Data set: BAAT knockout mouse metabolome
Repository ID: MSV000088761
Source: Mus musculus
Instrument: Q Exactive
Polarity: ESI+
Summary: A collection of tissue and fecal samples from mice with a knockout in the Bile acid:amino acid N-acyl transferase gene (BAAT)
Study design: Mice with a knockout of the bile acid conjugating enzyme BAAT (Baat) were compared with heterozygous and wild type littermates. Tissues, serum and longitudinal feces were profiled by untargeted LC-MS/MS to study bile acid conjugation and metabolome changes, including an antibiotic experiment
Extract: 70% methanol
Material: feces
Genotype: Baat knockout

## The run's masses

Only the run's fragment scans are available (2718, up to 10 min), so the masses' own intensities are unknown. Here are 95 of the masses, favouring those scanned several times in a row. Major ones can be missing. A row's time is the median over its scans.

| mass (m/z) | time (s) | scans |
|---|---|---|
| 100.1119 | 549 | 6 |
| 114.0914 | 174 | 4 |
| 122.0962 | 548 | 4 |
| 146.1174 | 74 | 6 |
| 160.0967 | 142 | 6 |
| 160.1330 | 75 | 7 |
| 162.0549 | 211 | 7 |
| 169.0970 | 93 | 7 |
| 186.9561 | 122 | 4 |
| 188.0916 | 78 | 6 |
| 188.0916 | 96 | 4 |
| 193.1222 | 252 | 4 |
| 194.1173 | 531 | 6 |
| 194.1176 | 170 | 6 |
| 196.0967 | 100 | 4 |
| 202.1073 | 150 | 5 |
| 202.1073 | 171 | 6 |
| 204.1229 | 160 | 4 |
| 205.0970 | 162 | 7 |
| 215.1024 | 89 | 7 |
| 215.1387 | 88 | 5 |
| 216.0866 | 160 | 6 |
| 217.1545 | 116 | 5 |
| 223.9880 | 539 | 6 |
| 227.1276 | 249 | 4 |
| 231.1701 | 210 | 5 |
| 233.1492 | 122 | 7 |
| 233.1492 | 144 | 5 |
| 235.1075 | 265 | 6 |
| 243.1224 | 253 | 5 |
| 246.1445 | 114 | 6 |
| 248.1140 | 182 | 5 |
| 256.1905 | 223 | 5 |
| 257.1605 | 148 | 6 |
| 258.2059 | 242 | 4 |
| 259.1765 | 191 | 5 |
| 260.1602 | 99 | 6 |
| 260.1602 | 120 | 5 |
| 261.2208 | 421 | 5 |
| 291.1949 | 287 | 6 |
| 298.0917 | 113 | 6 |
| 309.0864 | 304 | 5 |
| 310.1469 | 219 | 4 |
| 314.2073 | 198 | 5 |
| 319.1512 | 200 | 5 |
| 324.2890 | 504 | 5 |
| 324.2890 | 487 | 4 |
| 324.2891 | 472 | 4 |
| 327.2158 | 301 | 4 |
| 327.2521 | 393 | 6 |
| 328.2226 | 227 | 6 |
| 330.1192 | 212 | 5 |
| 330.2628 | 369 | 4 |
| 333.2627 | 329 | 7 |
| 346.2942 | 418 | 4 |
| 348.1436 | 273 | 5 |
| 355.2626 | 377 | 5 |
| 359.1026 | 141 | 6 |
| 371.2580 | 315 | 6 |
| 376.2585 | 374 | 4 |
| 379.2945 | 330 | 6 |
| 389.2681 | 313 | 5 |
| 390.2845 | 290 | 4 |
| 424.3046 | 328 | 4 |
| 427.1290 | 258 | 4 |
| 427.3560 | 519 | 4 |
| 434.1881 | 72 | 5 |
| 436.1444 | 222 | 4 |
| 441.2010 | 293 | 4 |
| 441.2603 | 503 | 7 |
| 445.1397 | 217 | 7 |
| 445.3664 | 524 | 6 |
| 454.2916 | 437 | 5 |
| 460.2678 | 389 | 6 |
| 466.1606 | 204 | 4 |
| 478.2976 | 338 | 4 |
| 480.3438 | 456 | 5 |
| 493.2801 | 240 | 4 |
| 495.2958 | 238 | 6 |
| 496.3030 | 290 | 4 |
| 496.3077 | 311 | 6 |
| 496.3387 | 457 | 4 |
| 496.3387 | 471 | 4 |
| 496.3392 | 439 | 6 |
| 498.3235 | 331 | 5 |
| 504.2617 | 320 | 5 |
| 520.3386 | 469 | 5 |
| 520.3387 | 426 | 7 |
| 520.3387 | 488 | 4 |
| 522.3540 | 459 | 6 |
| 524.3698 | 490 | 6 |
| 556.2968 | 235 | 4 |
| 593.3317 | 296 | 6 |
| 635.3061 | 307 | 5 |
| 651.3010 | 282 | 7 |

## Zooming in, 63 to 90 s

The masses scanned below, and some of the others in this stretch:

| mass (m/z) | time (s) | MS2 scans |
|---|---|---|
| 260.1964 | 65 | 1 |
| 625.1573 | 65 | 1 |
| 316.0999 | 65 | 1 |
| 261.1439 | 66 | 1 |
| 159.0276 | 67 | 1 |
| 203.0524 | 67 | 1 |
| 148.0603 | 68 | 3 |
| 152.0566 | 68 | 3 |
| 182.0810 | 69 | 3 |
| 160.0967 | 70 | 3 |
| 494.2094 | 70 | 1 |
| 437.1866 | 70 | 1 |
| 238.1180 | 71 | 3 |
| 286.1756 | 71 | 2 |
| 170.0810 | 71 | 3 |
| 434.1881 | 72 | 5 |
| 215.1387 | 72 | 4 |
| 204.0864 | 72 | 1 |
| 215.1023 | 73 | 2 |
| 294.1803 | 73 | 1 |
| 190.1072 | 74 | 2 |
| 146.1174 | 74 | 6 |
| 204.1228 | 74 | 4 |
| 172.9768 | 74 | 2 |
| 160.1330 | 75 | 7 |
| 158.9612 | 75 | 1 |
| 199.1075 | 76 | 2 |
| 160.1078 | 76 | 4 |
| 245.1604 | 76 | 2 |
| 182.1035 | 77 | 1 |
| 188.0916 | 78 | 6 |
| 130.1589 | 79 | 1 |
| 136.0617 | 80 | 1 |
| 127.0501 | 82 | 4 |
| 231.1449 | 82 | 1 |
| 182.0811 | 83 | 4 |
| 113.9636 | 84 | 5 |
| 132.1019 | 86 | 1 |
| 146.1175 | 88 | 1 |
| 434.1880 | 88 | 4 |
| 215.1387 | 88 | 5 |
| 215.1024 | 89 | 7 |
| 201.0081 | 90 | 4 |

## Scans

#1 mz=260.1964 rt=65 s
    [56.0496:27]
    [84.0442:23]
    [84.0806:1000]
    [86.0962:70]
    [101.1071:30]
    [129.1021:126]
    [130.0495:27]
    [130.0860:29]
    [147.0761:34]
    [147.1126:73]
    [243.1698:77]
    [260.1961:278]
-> Peaks explained: 243.1698 C12H23N2O3+, 129.1021 C6H13N2O+, 84.0806 C5H10N+. Tentatively H-Lys-Leu-OH, CC(C)CC(NC(=O)C(N)CCCCN)C(=O)O or a related isomer (C12H25N3O3, [M+H]+). Confidence 0.57.

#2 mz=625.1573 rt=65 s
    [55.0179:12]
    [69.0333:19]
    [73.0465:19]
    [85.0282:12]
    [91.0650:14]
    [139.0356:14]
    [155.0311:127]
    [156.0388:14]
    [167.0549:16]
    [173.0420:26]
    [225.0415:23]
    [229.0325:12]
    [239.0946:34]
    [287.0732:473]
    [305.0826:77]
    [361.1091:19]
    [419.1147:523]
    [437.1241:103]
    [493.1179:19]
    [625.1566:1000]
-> Assigned product ions: 419.1147 C15H24NaO12+, 287.0732 C10H16NaO8+, 155.0311 C5H8NaO4+. C22H34NaO19+; most likely C22H34O19 as [M+Na]+. No structure assigned. Confidence 0.81. Likely class: Organooxygen compounds.
Ranked candidates for C22H34O19 [M+Na]+: Ribocitrin, O=C(O)CCC(CC(=O)O)(OC1OC(CO)C(OC2OC(CO)C(O)C2OC2OC(CO)C(O)C2O)C1O)C(=O)O 0.46; O=C(O)CCC(CC(=O)O)(OC1OC(CO)C(OC2OC(CO)C(O)C2O)C1OC1OC(CO)C(O)C1O)C(=O)O 0.18; other 0.36

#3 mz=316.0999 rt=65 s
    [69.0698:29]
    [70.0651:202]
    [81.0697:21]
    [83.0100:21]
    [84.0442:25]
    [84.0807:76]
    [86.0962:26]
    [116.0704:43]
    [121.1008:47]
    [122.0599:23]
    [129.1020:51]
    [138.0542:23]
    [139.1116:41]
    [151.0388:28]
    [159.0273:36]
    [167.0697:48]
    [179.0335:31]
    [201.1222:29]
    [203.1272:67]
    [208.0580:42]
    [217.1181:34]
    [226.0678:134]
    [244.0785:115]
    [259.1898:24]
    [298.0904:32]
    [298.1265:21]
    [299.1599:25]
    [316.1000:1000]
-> Mass differences fit H2O to 298.0904. Fragments: 244.0785 C8H15NNaO6+, 226.0678 C8H13NNaO5+, 203.1272 C10H19O4+, 167.0697 C9H11O3+, 84.0807 C5H10N+, 70.0651 C4H8N+. Likely N-Acetylmuramic Acid, CC(=O)NC1C(O)OC(CO)C(O)C1OC(C)C(=O)O or a close isomer (C11H19NO8, [M+Na]+). Confidence 0.79.
Ranked candidates for C11H19NO8 [M+Na]+: N-Acetylmuramic Acid, CC(=O)NC1C(O)OC(CO)C(O)C1OC(C)C(=O)O 0.77; other 0.23

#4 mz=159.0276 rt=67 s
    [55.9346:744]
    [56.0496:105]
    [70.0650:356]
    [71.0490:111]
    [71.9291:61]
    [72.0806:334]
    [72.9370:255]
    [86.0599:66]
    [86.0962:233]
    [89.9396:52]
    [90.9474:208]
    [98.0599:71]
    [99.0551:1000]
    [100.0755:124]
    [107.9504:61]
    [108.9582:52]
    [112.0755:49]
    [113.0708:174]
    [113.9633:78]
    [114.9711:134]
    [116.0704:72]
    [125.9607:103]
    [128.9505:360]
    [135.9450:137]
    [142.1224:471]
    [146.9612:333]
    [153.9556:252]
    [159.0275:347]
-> Fragments with one fitting formula: 71.0490 C4H7O+.

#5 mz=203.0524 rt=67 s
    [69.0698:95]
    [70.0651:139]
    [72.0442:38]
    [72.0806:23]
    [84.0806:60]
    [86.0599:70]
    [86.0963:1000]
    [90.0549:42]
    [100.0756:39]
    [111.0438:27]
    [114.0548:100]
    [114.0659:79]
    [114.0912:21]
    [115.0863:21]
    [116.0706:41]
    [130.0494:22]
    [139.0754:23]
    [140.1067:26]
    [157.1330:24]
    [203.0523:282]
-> Best ion formula, uncertain: C4H7N6O4+. Possibly formed in the source. Some main peaks are unassigned, so the spectrum may be mixed.

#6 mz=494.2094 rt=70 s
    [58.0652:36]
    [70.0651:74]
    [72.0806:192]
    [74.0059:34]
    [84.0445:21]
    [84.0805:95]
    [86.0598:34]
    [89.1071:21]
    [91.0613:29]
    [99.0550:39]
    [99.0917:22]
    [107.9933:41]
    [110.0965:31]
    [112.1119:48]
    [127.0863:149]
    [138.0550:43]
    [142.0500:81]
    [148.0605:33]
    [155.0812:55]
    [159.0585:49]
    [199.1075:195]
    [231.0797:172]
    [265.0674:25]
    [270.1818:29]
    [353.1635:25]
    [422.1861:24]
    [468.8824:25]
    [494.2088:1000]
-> Fragments with one fitting formula: 142.0500 C6H8NO3+, 127.0863 C6H11N2O+, 84.0805 C5H10N+, 72.0806 C4H10N+, 70.0651 C4H8N+. Ranked ion formulas (unconfirmed): C27H32N3O4S+ 0.33.

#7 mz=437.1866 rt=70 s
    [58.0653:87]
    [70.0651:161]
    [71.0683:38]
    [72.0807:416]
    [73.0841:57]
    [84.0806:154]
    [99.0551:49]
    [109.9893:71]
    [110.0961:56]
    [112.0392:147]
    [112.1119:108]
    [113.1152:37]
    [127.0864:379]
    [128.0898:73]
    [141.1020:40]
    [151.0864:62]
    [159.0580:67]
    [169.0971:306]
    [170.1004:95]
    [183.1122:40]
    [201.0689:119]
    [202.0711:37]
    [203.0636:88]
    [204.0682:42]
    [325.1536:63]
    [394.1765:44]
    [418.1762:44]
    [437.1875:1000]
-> Fragments with one fitting formula: 169.0971 C8H13N2O2+, 127.0864 C6H11N2O+, 84.0806 C5H10N+, 72.0807 C4H10N+, 70.0651 C4H8N+. Ranked ion formulas (unconfirmed): C18H34N2O6PS+ 0.19.

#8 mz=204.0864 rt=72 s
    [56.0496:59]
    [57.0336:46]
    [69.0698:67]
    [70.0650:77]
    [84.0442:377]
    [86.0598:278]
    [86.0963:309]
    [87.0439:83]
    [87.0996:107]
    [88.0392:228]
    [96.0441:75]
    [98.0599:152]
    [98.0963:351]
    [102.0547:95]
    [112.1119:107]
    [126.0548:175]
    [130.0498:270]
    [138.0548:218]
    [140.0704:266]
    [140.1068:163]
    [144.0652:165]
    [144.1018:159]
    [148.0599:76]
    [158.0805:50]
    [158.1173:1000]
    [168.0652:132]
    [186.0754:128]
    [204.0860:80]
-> Mass differences fit H2O to 186.0754, 2 H2O to 168.0652, C2H4O2 to 144.0652, CH2O2 + H2O to 140.0704. Assigned ions: 98.0963 C6H12N+, 86.0963 C5H12N+, 86.0598 C4H8NO+, 84.0442 C4H6NO+. C8H14NO5+; most likely C8H13NO5 as [M+H]+. No structure assigned. Confidence 0.93.
Ranked candidates for C8H13NO5 [M+H]+: 2-(propanoylamino)pentanedioic acid, CCC(=O)NC(CCC(=O)O)C(=O)O 0.24; other 0.76

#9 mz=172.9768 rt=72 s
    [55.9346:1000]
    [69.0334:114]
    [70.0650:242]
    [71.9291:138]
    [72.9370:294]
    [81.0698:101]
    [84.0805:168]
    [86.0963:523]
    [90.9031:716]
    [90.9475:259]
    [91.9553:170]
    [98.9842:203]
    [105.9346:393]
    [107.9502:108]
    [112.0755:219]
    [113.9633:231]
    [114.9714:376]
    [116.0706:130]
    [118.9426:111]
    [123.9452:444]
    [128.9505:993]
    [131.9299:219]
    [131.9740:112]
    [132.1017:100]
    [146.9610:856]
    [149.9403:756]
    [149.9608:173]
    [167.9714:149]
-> Reads as inorganic or metal-containing ion. Confidence 0.80.

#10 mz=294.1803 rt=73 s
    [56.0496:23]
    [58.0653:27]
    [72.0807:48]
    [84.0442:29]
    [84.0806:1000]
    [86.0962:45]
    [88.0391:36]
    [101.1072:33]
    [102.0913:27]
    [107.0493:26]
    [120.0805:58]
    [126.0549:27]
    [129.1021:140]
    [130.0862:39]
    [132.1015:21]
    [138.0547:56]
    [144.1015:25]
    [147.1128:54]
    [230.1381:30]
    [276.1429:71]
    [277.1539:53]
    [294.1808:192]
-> Assigned product ions: 138.0547 C7H8NO2+, 129.1021 C6H13N2O+, 120.0805 C8H10N+, 84.0806 C5H10N+. Tentatively Lysylphenylalanine, NCCCCC(N)C(=O)NC(Cc1ccccc1)C(=O)O or a related isomer (C15H23N3O3, [M+H]+). Confidence 0.55.

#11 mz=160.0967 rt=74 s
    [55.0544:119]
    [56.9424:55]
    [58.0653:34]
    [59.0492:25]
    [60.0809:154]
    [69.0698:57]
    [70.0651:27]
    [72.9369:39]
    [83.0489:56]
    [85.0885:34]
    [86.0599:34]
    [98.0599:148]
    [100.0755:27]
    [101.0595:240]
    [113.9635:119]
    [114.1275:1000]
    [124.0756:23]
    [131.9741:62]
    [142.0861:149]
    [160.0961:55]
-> Mass differences fit H2O to 142.0861. Peaks explained: 142.0861 C7H12NO2+, 101.0595 C5H9O2+, 60.0809 C3H10N+. C7H14NO3+; most likely C7H13NO3 as [M+H]+. No structure assigned.

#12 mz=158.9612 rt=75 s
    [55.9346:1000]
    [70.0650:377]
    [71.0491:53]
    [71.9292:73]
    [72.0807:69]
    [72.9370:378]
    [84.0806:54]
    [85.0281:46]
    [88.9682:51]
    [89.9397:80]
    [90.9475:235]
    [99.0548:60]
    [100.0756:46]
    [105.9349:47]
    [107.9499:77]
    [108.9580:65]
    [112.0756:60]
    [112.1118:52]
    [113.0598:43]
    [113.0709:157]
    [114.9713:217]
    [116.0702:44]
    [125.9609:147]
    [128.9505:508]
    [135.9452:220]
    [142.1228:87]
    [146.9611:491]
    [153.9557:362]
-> Reads as inorganic or metal-containing ion. Confidence 0.80.

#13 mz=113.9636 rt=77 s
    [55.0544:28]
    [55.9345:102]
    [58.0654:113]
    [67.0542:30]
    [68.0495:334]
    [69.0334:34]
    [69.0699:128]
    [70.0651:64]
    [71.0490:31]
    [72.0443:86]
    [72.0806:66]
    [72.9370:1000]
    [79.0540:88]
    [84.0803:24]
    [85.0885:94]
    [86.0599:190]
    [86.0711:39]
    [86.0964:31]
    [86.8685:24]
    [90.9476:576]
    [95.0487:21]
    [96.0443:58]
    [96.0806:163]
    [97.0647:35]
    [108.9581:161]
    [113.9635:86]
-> Reads as iron adduct ion (FeC2H4NO+). Confidence 0.97.

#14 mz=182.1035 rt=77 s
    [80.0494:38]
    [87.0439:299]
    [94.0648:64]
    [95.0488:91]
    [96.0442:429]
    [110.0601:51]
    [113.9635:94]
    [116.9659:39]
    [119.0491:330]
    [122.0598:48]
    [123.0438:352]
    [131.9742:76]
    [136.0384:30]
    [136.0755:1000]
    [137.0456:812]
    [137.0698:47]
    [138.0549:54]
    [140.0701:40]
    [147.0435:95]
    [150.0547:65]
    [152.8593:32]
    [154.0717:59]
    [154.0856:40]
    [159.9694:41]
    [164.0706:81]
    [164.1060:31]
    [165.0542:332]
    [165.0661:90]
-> Mass differences fit C2H7N to 137.0456. Best ion formula, uncertain: C7H12N5O+. Another ion of the same compound would help confirm this.

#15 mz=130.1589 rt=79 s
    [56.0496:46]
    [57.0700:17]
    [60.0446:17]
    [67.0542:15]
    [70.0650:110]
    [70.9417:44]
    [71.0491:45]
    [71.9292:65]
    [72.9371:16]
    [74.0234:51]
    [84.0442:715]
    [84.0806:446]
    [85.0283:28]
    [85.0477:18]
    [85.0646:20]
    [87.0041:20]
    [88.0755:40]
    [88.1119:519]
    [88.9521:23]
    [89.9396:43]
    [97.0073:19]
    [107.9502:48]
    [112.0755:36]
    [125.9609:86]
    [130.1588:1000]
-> Mass differences fit C3H6 to 88.1119. Best ion formula, uncertain: C8H20N+.

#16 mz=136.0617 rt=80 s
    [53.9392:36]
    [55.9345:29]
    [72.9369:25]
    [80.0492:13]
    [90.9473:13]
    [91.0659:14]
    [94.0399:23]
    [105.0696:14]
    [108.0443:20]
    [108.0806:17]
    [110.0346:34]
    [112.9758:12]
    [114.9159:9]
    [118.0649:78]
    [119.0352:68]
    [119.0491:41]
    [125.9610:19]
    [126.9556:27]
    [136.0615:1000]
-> Mass differences fit NH3 to 119.0352. Fragment formulas: 119.0352 C5H3N4+, 94.0399 C4H4N3+. The ion is C5H6N5+.

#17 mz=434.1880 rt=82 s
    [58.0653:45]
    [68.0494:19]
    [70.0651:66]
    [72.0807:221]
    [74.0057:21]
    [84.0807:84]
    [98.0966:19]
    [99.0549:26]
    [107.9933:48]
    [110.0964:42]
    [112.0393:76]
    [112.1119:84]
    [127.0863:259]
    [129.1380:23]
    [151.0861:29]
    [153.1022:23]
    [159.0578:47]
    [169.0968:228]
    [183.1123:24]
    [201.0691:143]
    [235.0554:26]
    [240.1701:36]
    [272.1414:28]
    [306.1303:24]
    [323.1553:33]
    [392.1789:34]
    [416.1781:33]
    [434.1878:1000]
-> Mass differences fit H2O to 416.1781. Peaks explained: 169.0968 C8H13N2O2+, 127.0863 C6H11N2O+. C17H32N5O4S2+; most likely C17H31N5O4S2 as [M+H]+. No structure assigned. Confidence 0.85.

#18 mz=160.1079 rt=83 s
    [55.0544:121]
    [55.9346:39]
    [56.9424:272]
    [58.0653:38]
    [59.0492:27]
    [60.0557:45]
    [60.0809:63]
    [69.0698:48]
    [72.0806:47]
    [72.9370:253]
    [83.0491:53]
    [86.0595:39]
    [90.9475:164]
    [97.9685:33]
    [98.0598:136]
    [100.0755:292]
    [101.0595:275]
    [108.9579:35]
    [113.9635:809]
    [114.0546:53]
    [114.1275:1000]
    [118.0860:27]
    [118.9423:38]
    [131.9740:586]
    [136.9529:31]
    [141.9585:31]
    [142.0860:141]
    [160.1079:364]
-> Fragment formulas: 101.0595 C5H9O2+, 100.0755 C5H10NO+, 98.0598 C5H8NO+. Best ion formula, uncertain: C6H14N3O2+. Some main peaks are unassigned, so the spectrum may be mixed.

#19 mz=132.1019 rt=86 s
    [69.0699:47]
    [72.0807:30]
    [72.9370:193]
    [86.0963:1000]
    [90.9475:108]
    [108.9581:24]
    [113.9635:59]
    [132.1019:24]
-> Mass differences fit CH2O2 to 86.0963. Assigned ions: 86.0963 C5H12N+, 69.0699 C5H9+. Tentatively Isoleucine, CCC(C)C(N)C(=O)O or a related isomer (C6H13NO2, [M+H]+). Confidence 0.62.

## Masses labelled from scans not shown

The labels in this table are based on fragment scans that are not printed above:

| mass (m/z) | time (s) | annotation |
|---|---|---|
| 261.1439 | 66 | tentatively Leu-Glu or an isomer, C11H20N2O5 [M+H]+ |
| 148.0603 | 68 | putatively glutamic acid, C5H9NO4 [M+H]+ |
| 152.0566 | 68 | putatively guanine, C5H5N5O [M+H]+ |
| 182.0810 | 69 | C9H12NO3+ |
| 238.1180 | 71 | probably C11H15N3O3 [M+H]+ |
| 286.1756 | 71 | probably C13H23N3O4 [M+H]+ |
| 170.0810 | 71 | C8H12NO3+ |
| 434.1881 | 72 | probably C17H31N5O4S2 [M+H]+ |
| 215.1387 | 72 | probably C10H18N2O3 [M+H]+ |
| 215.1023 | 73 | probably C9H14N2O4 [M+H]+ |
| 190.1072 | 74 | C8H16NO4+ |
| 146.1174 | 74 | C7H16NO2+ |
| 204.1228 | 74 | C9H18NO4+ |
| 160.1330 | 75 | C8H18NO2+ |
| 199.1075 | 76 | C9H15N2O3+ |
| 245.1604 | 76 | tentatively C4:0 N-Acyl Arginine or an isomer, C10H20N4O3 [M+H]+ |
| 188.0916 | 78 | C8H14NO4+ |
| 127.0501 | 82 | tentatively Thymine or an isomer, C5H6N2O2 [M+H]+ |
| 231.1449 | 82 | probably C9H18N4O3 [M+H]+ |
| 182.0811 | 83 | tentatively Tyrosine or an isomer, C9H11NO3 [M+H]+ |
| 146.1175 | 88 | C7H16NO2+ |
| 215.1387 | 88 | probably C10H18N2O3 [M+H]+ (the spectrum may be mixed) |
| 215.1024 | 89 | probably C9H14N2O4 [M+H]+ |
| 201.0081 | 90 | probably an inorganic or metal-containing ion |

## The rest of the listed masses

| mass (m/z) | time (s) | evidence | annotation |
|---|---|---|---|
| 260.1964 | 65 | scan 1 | tentatively H-Lys-Leu-OH or an isomer, C12H25N3O3 [M+H]+ |
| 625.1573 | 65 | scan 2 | probably C22H34O19 [M+Na]+ |
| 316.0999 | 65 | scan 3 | likely N-Acetylmuramic Acid or an isomer, C11H19NO8 [M+Na]+ |
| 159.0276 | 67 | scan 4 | unassigned |
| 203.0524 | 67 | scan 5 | tentatively C4H7N6O4+ (the spectrum may be mixed) |
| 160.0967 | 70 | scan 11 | probably C7H13NO3 [M+H]+ |
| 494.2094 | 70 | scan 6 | unassigned |
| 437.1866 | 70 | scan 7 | unassigned |
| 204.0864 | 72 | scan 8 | probably C8H13NO5 [M+H]+ |
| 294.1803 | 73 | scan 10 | tentatively Lysylphenylalanine or an isomer, C15H23N3O3 [M+H]+ |
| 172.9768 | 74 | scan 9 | probably an inorganic or metal-containing ion |
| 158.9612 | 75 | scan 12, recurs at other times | probably an inorganic or metal-containing ion (perhaps background, or a peak's tail) |
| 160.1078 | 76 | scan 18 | tentatively C6H14N3O2+ (the spectrum may be mixed) |
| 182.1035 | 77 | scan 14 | tentatively C7H12N5O+ |
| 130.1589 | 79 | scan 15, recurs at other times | tentatively C8H20N+ (perhaps background, or a peak's tail) |
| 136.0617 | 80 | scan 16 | probably C5H6N5+ |
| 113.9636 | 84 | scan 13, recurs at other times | probably an iron adduct ion (perhaps background, or a peak's tail) |
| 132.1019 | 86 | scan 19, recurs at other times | tentatively Isoleucine or an isomer, C6H13NO2 [M+H]+ (perhaps background, or a peak's tail) |
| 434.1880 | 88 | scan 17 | probably C17H31N5O4S2 [M+H]+ |